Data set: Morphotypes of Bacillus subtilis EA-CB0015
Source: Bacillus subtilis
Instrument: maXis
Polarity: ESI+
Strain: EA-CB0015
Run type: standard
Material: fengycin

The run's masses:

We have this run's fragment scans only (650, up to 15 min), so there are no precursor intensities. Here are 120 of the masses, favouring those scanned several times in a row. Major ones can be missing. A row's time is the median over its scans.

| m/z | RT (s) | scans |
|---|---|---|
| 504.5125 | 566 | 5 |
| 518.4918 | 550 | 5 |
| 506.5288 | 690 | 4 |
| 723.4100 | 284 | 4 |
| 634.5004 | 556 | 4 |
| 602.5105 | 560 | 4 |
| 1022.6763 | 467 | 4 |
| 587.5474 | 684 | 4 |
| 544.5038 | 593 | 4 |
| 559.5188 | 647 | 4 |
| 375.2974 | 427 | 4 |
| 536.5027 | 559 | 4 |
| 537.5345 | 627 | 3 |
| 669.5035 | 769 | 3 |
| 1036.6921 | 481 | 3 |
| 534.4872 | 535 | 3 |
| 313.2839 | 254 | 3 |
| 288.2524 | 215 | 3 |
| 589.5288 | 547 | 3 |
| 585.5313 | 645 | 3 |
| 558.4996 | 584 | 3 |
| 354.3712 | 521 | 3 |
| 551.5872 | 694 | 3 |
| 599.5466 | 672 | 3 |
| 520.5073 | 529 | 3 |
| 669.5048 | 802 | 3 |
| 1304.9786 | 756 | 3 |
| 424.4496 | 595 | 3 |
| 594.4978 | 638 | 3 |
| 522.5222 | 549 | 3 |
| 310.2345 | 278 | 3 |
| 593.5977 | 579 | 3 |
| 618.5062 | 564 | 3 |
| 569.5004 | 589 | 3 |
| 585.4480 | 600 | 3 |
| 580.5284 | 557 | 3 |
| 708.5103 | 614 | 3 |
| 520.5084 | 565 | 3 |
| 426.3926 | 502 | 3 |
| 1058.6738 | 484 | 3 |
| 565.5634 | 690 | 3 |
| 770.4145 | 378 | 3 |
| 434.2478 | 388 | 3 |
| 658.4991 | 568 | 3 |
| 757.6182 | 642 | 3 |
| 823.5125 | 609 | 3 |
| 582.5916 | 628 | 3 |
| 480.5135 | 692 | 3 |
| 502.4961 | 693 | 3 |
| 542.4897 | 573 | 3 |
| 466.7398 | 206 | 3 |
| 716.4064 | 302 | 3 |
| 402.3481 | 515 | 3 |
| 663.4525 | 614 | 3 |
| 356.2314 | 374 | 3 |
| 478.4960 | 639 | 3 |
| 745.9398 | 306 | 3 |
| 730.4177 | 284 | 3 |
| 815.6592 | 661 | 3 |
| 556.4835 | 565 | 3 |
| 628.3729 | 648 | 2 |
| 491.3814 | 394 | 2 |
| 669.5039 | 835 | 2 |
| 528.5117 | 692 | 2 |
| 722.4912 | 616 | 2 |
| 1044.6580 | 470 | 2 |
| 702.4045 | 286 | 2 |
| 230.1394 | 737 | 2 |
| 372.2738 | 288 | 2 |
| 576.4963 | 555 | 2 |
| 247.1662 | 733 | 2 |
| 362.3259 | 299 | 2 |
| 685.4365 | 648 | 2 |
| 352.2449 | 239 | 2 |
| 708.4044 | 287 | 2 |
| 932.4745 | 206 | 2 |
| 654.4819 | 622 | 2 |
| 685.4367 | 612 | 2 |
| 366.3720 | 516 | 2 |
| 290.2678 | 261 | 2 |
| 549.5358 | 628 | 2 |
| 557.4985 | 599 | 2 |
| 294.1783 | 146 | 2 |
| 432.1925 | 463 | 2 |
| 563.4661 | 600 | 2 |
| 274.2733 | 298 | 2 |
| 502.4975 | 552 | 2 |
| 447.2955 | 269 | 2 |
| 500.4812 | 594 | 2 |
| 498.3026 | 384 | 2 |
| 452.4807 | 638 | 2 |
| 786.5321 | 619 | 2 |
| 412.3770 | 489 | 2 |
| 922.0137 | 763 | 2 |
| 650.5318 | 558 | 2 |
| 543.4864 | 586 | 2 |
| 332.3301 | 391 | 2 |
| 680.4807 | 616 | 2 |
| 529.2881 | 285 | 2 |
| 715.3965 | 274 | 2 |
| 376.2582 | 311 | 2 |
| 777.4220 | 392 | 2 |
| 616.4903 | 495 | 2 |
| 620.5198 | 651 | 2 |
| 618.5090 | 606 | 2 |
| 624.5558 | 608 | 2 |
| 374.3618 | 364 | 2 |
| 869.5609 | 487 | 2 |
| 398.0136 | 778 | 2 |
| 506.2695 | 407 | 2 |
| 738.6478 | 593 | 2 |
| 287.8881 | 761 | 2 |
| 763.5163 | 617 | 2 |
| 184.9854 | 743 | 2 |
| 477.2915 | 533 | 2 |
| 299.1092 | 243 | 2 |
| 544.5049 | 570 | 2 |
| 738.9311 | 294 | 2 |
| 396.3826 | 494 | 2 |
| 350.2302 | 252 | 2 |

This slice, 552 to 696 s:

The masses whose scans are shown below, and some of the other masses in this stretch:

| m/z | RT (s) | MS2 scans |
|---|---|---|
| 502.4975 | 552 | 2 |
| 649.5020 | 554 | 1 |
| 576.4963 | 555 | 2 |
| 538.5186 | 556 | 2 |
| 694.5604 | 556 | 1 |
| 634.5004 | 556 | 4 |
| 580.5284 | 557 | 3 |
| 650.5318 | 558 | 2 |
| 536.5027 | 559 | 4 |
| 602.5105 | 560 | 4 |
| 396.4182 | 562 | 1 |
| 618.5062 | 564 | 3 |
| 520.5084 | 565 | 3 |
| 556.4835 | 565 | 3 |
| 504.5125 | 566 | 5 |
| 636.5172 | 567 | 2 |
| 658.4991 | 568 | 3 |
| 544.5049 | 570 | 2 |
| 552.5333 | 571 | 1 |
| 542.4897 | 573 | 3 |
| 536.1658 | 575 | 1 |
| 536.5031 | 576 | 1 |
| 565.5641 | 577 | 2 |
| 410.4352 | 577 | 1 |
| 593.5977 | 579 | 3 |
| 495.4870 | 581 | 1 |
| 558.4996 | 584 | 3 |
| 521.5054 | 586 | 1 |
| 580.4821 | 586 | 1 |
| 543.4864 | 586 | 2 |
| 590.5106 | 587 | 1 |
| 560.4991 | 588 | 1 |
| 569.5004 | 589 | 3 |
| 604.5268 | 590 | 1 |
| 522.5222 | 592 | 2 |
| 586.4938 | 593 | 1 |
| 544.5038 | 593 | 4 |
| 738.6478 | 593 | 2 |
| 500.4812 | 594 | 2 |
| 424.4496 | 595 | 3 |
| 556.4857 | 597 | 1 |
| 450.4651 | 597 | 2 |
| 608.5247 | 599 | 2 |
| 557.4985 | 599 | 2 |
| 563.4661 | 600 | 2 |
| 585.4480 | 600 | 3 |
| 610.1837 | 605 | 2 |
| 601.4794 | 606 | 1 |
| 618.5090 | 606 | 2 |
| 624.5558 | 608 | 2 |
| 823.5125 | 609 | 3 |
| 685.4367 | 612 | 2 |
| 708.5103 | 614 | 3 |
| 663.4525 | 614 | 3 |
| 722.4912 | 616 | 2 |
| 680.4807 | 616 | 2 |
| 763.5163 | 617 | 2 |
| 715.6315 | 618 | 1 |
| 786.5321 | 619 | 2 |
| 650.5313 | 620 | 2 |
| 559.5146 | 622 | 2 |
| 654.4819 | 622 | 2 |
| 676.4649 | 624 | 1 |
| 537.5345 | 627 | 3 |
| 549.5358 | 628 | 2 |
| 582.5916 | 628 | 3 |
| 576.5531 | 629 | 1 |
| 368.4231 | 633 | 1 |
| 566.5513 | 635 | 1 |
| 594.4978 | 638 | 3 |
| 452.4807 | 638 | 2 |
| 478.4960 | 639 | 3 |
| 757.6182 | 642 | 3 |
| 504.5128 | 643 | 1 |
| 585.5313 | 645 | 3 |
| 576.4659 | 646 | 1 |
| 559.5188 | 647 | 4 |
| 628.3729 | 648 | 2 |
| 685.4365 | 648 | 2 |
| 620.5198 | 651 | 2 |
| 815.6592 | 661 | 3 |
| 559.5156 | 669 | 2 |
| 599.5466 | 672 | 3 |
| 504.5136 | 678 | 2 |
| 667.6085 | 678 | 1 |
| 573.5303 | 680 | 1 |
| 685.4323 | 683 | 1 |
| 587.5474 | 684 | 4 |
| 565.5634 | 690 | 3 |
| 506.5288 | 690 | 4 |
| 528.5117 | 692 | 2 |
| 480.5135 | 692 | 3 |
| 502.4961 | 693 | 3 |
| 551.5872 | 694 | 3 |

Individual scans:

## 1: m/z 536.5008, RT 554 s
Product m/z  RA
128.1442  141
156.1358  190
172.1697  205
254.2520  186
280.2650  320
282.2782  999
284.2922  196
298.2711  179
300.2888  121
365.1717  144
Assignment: Likely formula C34H65NO3 ([M+H]+, ion C34H66NO3+).
Assigned peaks: m/z 128.1442 C8H18N+; m/z 172.1697 C10H22NO+; m/z 280.2650 C18H34NO+; m/z 282.2782 C18H36NO+; m/z 300.2888 C18H38NO2+

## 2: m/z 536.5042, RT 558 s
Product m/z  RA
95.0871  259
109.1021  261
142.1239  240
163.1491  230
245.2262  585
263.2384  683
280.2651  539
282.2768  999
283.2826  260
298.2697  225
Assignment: Best ion formula, uncertain: C34H66NO3+. A better scan would help confirm this.
Assigned peaks: m/z 95.0871 C7H11+; m/z 109.1021 C8H13+; m/z 142.1239 C8H16NO+; m/z 163.1491 C12H19+; m/z 245.2262 C18H29+; m/z 263.2384 C18H31O+; m/z 280.2651 C18H34NO+

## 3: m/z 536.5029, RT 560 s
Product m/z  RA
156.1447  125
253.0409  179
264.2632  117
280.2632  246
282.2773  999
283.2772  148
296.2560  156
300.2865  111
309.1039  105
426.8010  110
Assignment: Best ion formula, uncertain: C34H66NO3+.

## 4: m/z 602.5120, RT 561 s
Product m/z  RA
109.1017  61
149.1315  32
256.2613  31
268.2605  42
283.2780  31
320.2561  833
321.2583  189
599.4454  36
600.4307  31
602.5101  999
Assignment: Best ion formula, uncertain: C38H68NO4+.

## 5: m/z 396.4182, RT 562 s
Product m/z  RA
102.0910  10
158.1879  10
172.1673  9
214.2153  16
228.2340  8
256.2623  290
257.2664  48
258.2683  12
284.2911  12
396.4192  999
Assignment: Likely formula C26H53NO ([M+H]+, ion C26H54NO+). A better scan would help confirm this.
Possible structures for C26H53NO [M+H]+ (probability): 0.31 N-tetradecyldodecanamide, CCCCCCCCCCCCCCNC(=O)CCCCCCCCCCC; 0.09 N-decylhexadecanamide, CCCCCCCCCCCCCCCC(=O)NCCCCCCCCCC; 0.08 N-dodecyltetradecanamide, CCCCCCCCCCCCCC(=O)NCCCCCCCCCCCC; 0.52 something else
Assigned peaks: m/z 214.2153 C13H28NO+; m/z 256.2623 C16H34NO+; m/z 396.4192 precursor

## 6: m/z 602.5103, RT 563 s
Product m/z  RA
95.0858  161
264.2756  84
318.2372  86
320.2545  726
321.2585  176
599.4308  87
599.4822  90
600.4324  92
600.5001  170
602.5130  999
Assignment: Low-mass fragments fit 95.0858 C7H11+. No confident formula. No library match.

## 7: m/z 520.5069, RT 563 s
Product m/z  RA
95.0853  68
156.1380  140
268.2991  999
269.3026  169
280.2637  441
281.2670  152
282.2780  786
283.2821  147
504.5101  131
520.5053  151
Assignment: A weak lead: Cer 34:1;O2, C34H67NO3, [M+H-H2O]+.
Assigned peaks: m/z 95.0853 C7H11+; m/z 156.1380 C9H18NO+; m/z 268.2991 C18H38N+; m/z 280.2637 C18H34NO+; m/z 282.2780 C18H36NO+; m/z 520.5053 precursor

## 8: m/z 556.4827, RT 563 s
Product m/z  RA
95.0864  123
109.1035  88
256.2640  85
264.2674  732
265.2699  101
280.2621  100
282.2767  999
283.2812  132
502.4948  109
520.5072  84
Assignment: Low-mass fragments fit 95.0864 C7H11+. No confident formula. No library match.

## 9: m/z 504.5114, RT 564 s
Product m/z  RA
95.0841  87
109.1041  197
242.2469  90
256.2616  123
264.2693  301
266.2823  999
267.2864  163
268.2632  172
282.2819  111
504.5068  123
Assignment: Ion formula C34H66NO+; adduct and structure open. A better scan would help confirm this.

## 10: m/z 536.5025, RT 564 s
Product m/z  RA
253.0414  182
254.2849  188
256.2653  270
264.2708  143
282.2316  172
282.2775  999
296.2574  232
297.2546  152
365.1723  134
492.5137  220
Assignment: Best ion formula, uncertain: C34H66NO3+.
Assigned peaks: m/z 254.2849 C17H36N+; m/z 256.2653 C16H34NO+; m/z 264.2708 C18H34N+; m/z 282.2775 C18H36NO+; m/z 296.2574 C18H34NO2+; m/z 492.5137 C33H66NO+ loss of CO2

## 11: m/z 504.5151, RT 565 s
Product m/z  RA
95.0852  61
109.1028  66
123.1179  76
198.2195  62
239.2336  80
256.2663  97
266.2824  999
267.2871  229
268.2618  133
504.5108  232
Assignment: Best ion formula, uncertain: C34H66NO+. A better scan would help confirm this.

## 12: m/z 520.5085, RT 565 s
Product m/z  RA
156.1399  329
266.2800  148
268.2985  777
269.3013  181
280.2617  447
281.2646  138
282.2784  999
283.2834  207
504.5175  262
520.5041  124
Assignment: A weak lead: Cer 34:1;O2, C34H67NO3, [M+H-H2O]+.
Assigned peaks: m/z 156.1399 C9H18NO+; m/z 268.2985 C18H38N+; m/z 280.2617 C18H34NO+; m/z 282.2784 C18H36NO+

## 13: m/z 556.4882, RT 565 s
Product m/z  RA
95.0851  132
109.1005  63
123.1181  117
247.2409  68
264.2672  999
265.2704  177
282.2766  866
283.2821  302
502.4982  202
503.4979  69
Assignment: Low-mass fragments fit 123.1181 C9H15+. No confident formula. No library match.

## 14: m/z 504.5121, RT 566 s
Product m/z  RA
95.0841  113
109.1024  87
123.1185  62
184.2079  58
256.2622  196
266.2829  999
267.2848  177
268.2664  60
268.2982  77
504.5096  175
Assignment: Tentatively N-[(9Z,12Z)-octadeca-9,12-dienyl]hexadecanamide, CCCCCC=CCC=CCCCCCCCCNC(=O)CCCCCCCCCCCCCCC or a related isomer (C34H65NO, [M+H]+).
Possible structures for C34H65NO [M+H]+ (probability): 0.36 N-[(9Z,12Z)-octadeca-9,12-dienyl]hexadecanamide, CCCCCC=CCC=CCCCCCCCCNC(=O)CCCCCCCCCCCCCCC; 0.64 something else
Assigned peaks: m/z 109.1024 C8H13+; m/z 123.1185 C9H15+; m/z 184.2079 C12H26N+; m/z 256.2622 C16H34NO+; m/z 266.2829 C18H36N+; m/z 268.2664 C17H34NO+; m/z 268.2982 C18H38N+; m/z 504.5096 precursor

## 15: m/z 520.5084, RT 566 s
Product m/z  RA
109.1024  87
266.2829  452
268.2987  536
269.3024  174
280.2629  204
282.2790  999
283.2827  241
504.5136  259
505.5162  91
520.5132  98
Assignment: A weak lead: Cer 34:1;O2, C34H67NO3, [M+H-H2O]+.
Assigned peaks: m/z 109.1024 C8H13+; m/z 266.2829 C18H36N+; m/z 268.2987 C18H38N+; m/z 280.2629 C18H34NO+; m/z 282.2790 C18H36NO+; m/z 520.5132 precursor

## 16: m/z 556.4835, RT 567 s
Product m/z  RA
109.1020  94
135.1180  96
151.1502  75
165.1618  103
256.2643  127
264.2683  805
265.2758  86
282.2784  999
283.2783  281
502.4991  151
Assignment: Low-mass fragments fit 135.1180 C10H15+, 109.1020 C8H13+. No confident formula. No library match.

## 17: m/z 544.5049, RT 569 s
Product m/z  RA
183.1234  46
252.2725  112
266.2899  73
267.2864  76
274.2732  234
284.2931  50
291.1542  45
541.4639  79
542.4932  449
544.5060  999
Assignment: Ranked ion formulas (unconfirmed): C36H66NO2+ 0.28. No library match.

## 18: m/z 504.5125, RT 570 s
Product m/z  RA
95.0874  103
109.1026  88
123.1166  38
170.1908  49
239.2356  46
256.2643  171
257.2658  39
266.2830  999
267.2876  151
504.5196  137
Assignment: Tentatively N-[(9Z,12Z)-octadeca-9,12-dienyl]hexadecanamide, CCCCCC=CCC=CCCCCCCCCNC(=O)CCCCCCCCCCCCCCC or a related isomer (C34H65NO, [M+H]+). Likely class: Fatty Acyls.
Possible structures for C34H65NO [M+H]+ (probability): 0.37 N-[(9Z,12Z)-octadeca-9,12-dienyl]hexadecanamide, CCCCCC=CCC=CCCCCCCCCNC(=O)CCCCCCCCCCCCCCC; 0.63 something else
Assigned peaks: m/z 109.1026 C8H13+; m/z 170.1908 C11H24N+; m/z 239.2356 C16H31O+; m/z 256.2643 C16H34NO+; m/z 266.2830 C18H36N+; m/z 504.5196 precursor

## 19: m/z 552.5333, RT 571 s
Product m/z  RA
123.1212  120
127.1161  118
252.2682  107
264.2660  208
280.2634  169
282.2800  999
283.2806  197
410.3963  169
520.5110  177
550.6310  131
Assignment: Likely formula C35H69NO3 ([M+H]+, ion C35H70NO3+). Likely class: Sphingolipids.
Assigned peaks: m/z 252.2682 C17H34N+; m/z 280.2634 C18H34NO+; m/z 282.2800 C18H36NO+; m/z 520.5110 C34H66NO2+ loss of CH4O

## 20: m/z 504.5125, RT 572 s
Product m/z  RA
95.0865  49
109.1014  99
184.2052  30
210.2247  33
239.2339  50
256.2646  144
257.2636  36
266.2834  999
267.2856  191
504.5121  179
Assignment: Tentatively N-[(9Z,12Z)-octadeca-9,12-dienyl]hexadecanamide, CCCCCC=CCC=CCCCCCCCCNC(=O)CCCCCCCCCCCCCCC or a related isomer (C34H65NO, [M+H]+).
Assigned peaks: m/z 95.0865 C7H11+; m/z 109.1014 C8H13+; m/z 256.2646 C16H34NO+; m/z 266.2834 C18H36N+; m/z 504.5121 precursor

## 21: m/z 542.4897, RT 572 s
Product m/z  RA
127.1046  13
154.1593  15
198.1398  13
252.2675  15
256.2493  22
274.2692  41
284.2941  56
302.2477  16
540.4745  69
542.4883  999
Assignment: Best ion formula, uncertain: C34H65NNaO2+. Another ion of the same compound would help confirm this.

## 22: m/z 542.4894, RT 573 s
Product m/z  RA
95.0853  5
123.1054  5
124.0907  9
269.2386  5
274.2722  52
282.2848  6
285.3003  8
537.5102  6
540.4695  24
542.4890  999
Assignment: Best ion formula, uncertain: C34H65NNaO2+. Another ion of the same compound would help confirm this.

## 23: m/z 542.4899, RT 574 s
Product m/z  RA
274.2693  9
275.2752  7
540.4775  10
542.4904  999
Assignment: Best ion formula, uncertain: C34H65NNaO2+. Another ion of the same compound would help confirm this.

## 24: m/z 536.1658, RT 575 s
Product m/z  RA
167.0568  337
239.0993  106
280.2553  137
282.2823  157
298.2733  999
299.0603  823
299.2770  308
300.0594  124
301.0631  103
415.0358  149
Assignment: Reads as siloxane background ion. A better scan would help confirm this.

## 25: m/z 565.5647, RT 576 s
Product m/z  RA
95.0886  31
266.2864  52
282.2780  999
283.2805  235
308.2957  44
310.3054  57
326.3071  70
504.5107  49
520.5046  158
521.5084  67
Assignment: Best ion formula, uncertain: C36H73N2O2+. A better scan would help confirm this.
Assigned peaks: m/z 266.2864 C18H36N+; m/z 282.2780 C18H36NO+; m/z 308.2957 C20H38NO+; m/z 326.3071 C20H40NO2+; m/z 504.5107 C34H66NO+ loss of C2H7NO

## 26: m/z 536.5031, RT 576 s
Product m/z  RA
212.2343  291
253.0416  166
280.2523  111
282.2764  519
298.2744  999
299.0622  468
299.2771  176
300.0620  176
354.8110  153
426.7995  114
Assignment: Best ion formula, uncertain: C34H66NO3+. Much of the strong signal is not assigned to this ion.

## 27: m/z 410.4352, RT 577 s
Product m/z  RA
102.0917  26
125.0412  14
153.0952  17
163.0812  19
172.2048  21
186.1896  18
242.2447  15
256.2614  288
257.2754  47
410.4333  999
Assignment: Ion formula C27H56NO+; adduct and structure open.

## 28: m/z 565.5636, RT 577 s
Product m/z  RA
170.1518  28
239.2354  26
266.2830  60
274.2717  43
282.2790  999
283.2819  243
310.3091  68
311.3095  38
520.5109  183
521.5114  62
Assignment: Best ion formula, uncertain: C36H73N2O2+. A better scan would help confirm this.
Assigned peaks: m/z 266.2830 C18H36N+; m/z 282.2790 C18H36NO+; m/z 310.3091 C20H40NO+; m/z 520.5109 C34H66NO2+ loss of C2H7N

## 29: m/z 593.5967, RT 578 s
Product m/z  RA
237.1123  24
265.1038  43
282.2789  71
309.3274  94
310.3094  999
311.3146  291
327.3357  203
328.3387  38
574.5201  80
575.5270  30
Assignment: [M+H]+ of C38H76N2O2; probably CCCCCCCCCCCCCCCCCC(=O)NCCNC(=O)CCCCCCCCCCCCCCCCC or a near isomer. Likely class: Fatty Acyls.
Assigned peaks: m/z 282.2789 C18H36NO+; m/z 309.3274 C20H41N2+; m/z 310.3094 C20H40NO+; m/z 327.3357 C20H43N2O+

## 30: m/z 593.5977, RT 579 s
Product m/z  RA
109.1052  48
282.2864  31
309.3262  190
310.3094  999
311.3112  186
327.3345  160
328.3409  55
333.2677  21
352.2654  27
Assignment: Tentatively CCCCCCCCCCCCCCCCCC(=O)NCCNC(=O)CCCCCCCCCCCCCCCCC or a related isomer (C38H76N2O2, [M+H]+). A better scan would help confirm this.
Assigned peaks: m/z 309.3262 C20H41N2+; m/z 310.3094 C20H40NO+

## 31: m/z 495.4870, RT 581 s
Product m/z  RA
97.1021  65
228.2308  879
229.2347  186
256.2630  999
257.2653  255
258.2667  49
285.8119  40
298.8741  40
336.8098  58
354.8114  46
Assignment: Low-mass fragments fit 97.1021 C7H13+. Ranked ion formulas (unconfirmed): C31H63N2O2+ 0.35. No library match.

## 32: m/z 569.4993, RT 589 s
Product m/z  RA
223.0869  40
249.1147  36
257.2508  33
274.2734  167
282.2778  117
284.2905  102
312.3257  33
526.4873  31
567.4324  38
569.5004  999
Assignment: No confident formula. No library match.

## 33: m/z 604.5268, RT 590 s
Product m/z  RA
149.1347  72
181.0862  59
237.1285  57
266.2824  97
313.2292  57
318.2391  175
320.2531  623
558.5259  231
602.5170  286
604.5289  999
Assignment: Best ion formula, uncertain: C38H70NO4+. A better scan would help confirm this.
Assigned peaks: m/z 181.0862 C10H13O3+; m/z 237.1285 C17H17O+; m/z 558.5259 C37H68NO2+ loss of CH2O2; m/z 604.5289 precursor

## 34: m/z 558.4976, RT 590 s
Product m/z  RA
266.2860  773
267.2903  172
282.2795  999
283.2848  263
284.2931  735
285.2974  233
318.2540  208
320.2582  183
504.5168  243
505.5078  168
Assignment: Ranked ion formulas (unconfirmed): C35H64N3O2+ 0.10. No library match.

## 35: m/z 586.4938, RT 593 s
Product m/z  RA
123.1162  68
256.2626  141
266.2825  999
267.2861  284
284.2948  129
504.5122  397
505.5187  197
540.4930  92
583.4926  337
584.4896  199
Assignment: Best ion formula, uncertain: C36H69KNO2+. Another ion of the same compound would help confirm this.

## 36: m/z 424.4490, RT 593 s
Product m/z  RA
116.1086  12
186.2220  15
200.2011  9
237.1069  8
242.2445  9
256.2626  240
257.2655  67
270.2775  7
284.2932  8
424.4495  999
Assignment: Likely formula C28H57NO ([M+H]+, ion C28H58NO+). Likely class: Fatty Acyls.
Possible structures for C28H57NO [M+H]+ (probability): 0.46 N-dodecylhexadecanamide, CCCCCCCCCCCCCCCC(=O)NCCCCCCCCCCCC; 0.54 something else
Assigned peaks: m/z 116.1086 C6H14NO+; m/z 186.2220 C12H28N+; m/z 256.2626 C16H34NO+; m/z 424.4495 precursor

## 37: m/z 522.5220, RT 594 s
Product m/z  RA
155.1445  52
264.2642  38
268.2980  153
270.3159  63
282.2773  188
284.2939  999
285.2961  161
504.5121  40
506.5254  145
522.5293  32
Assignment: Ranked ion formulas (unconfirmed): C34H68NO2+ 0.72. Under C34H68NO2+: fragment formulas: 284.2939 C18H38NO+, 270.3159 C18H40N+, 155.1445 C10H19O+. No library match.

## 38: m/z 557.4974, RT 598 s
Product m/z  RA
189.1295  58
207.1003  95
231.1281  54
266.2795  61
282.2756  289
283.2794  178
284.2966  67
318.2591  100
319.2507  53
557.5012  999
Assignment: No confident formula. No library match.

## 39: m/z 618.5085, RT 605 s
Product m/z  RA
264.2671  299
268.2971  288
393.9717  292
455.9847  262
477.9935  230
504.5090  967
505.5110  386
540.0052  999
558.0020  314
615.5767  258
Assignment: No confident formula. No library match.

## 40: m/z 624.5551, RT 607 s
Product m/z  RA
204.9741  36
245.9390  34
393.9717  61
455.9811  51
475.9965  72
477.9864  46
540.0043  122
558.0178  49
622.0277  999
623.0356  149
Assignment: Best ion formula, uncertain: C38H74NO5+. A better scan would help confirm this. Much of the strong signal is not assigned to this ion.

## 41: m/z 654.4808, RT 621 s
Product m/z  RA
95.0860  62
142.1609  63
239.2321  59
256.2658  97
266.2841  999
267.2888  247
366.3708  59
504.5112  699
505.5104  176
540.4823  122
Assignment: Low-mass fragments fit 142.1609 C9H20N+, 95.0860 C7H11+. No confident formula. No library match.

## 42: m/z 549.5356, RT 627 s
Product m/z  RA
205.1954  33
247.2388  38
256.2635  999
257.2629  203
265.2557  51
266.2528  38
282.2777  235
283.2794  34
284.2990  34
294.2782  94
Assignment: Ranked ion formulas (unconfirmed): C35H69N2O2+ 0.58. Under C35H69N2O2+: fragments: 294.2782 C19H36NO+, 282.2777 C18H36NO+, 265.2557 C18H33O+, 256.2635 C16H34NO+. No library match.

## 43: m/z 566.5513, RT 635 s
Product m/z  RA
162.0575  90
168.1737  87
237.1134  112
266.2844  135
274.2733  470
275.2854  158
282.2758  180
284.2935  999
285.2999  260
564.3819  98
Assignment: A weak lead: Cer 36:1;O2, C36H71NO3, [M+H]+.
Assigned peaks: m/z 168.1737 C11H22N+; m/z 266.2844 C18H36N+; m/z 274.2733 C16H36NO2+; m/z 284.2935 C18H38NO+

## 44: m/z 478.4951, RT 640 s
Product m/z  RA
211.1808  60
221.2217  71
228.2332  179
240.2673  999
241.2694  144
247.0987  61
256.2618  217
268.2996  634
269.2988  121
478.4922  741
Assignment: Ranked ion formulas (unconfirmed): C32H64NO+ 0.58. Under C32H64NO+: fragments: 268.2996 C18H38N+, 240.2673 C16H34N+, 228.2332 C14H30NO+. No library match.

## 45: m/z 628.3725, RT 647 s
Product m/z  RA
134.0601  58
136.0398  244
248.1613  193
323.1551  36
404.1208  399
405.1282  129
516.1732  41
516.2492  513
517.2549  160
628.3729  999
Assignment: Likely Bemotrizinol, CCCCC(CC)COc1ccc(-c2nc(-c3ccc(OC)cc3)nc(-c3ccc(OCC(CC)CCCC)cc3O)n2)c(O)c1 (C38H49N3O5, [M+H]+). Likely class: Phenol ethers.
Possible structures for C38H49N3O5 [M+H]+ (probability): 0.90 Bemotrizinol, CCCCC(CC)COc1ccc(-c2nc(-c3ccc(OC)cc3)nc(-c3ccc(OCC(CC)CCCC)cc3O)n2)c(O)c1; 0.10 something else
Assigned peaks: m/z 134.0601 C8H8NO+; m/z 136.0398 C7H6NO2+; m/z 248.1613 C10H22N3O4+; m/z 323.1551 C23H19N2+; m/z 516.2492 C30H34N3O5+; m/z 628.3729 precursor

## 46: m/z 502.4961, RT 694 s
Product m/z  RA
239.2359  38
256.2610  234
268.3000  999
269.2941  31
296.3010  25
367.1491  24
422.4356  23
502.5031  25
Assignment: Likely formula C32H65NO ([M+Na]+, ion C32H65NNaO+). Another ion of the same compound would help confirm this.
Assigned peaks: m/z 268.3000 C18H38N+; m/z 502.5031 precursor

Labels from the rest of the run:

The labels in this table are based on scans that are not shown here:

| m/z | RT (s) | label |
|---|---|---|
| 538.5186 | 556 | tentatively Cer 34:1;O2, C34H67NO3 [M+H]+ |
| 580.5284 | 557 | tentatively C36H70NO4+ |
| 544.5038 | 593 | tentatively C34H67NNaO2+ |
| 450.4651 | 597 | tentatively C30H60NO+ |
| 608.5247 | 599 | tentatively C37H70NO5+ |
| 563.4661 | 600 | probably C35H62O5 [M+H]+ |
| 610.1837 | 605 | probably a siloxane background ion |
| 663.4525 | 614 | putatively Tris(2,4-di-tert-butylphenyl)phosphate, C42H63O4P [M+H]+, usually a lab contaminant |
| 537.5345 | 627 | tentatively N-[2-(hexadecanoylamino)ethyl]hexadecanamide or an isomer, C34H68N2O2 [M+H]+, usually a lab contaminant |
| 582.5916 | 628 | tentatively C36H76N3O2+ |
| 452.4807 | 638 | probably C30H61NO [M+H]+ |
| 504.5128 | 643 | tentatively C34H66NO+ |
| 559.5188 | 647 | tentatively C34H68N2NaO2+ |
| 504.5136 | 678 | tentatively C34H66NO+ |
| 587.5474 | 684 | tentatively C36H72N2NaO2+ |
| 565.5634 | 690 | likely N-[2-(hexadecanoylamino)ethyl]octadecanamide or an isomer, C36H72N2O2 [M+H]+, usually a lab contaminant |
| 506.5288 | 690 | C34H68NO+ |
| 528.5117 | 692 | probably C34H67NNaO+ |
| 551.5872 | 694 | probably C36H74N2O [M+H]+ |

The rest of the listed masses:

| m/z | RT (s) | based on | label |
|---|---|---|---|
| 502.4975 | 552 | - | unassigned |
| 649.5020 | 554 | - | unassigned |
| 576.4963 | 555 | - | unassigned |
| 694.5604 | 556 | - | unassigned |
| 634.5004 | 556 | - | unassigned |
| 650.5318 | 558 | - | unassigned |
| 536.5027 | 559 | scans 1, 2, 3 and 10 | probably C34H65NO3 [M+H]+ |
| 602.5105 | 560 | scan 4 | tentatively C38H68NO4+ |
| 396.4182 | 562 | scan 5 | probably C26H53NO [M+H]+ |
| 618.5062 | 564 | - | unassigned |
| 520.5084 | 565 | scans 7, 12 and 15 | tentatively Cer 34:1;O2, C34H67NO3 [M+H-H2O]+ |
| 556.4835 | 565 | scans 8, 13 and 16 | unassigned |
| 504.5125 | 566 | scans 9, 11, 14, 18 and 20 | tentatively N-[(9Z,12Z)-octadeca-9,12-dienyl]hexadecanamide or an isomer, C34H65NO [M+H]+ |
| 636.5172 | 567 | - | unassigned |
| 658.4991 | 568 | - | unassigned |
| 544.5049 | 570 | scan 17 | unassigned |
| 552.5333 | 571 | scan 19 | probably C35H69NO3 [M+H]+ |
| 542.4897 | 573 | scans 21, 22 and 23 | tentatively C34H65NNaO2+ |
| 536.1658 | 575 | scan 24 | probably a siloxane background ion |
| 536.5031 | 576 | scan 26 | tentatively C34H66NO3+ (the spectrum may be mixed) |
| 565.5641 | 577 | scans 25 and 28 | tentatively C36H73N2O2+ |
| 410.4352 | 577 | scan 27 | probably C27H56NO+ |
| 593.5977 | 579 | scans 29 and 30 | likely CCCCCCCCCCCCCCCCCC(=O)NCCNC(=O)CCCCCCCCCCCCCCCCC or an isomer, C38H76N2O2 [M+H]+, usually a lab contaminant |
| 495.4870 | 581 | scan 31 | unassigned |
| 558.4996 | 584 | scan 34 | unassigned |
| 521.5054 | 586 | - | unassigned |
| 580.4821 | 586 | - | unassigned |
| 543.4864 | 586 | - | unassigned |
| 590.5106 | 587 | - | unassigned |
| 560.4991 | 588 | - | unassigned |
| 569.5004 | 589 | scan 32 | unassigned |
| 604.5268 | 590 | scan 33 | tentatively C38H70NO4+ |
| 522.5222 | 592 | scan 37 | unassigned |
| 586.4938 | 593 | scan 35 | tentatively C36H69KNO2+ |
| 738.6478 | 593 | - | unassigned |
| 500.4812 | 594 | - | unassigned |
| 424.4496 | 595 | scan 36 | probably C28H57NO [M+H]+ |
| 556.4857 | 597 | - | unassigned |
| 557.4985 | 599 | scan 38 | unassigned |
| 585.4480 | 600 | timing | probably [M+Na]+ of the molecule that gives 563.4661 (C35H62O5) |
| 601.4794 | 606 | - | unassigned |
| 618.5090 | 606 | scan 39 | unassigned |
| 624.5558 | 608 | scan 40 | tentatively C38H74NO5+ (the spectrum may be mixed) |
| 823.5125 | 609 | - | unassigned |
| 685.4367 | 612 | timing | probably [M+Na]+ of the molecule that gives 663.4525 (putatively Tris(2,4-di-tert-butylphenyl)phosphate), usually a lab contaminant |
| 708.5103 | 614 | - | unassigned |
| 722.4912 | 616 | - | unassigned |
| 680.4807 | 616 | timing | probably [M+NH4]+ of the molecule that gives 663.4525 (putatively Tris(2,4-di-tert-butylphenyl)phosphate), usually a lab contaminant |
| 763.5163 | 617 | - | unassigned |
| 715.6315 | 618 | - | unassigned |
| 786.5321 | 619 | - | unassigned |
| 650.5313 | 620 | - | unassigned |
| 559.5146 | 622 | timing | probably [M+Na]+ of the molecule that gives 537.5345 (tentatively N-[2-(hexadecanoylamino)ethyl]hexadecanamide or an isomer), usually a lab contaminant |
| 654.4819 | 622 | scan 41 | unassigned |
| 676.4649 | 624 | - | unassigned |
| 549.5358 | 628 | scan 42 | unassigned |
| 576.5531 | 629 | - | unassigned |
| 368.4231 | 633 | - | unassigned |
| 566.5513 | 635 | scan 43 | tentatively Cer 36:1;O2, C36H71NO3 [M+H]+ |
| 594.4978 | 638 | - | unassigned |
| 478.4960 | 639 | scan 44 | unassigned |
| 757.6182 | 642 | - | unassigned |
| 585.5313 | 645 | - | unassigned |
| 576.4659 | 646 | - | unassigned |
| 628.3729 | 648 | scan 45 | likely Bemotrizinol, C38H49N3O5 [M+H]+, usually a lab contaminant |
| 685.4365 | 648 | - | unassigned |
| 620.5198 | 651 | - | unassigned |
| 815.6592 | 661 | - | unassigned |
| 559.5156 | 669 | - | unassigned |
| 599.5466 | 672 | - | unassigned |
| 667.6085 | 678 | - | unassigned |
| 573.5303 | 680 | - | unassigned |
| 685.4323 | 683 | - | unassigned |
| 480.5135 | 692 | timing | probably [M+H]+ of the molecule that gives 502.4961 (C32H65NO) |
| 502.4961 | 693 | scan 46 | probably C32H65NO [M+Na]+ |

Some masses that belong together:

- At 600 s, 2 masses probably come from one molecule, C35H62O5: 563.4661 [M+H]+ and 585.4480 [M+Na]+.
- At 614 s, 3 masses probably come from one molecule, putatively Tris(2,4-di-tert-butylphenyl)phosphate (C42H63O4P), usually a lab contaminant: 663.4525 [M+H]+, 685.4367 [M+Na]+ and 680.4807 [M+NH4]+.
- At 627 s, 2 masses probably come from one molecule, tentatively N-[2-(hexadecanoylamino)ethyl]hexadecanamide or an isomer (C34H68N2O2), usually a lab contaminant: 537.5345 [M+H]+ and 559.5146 [M+Na]+.
- At 693 s, 2 masses probably come from one molecule, C32H65NO: 502.4961 [M+Na]+ and 480.5135 [M+H]+.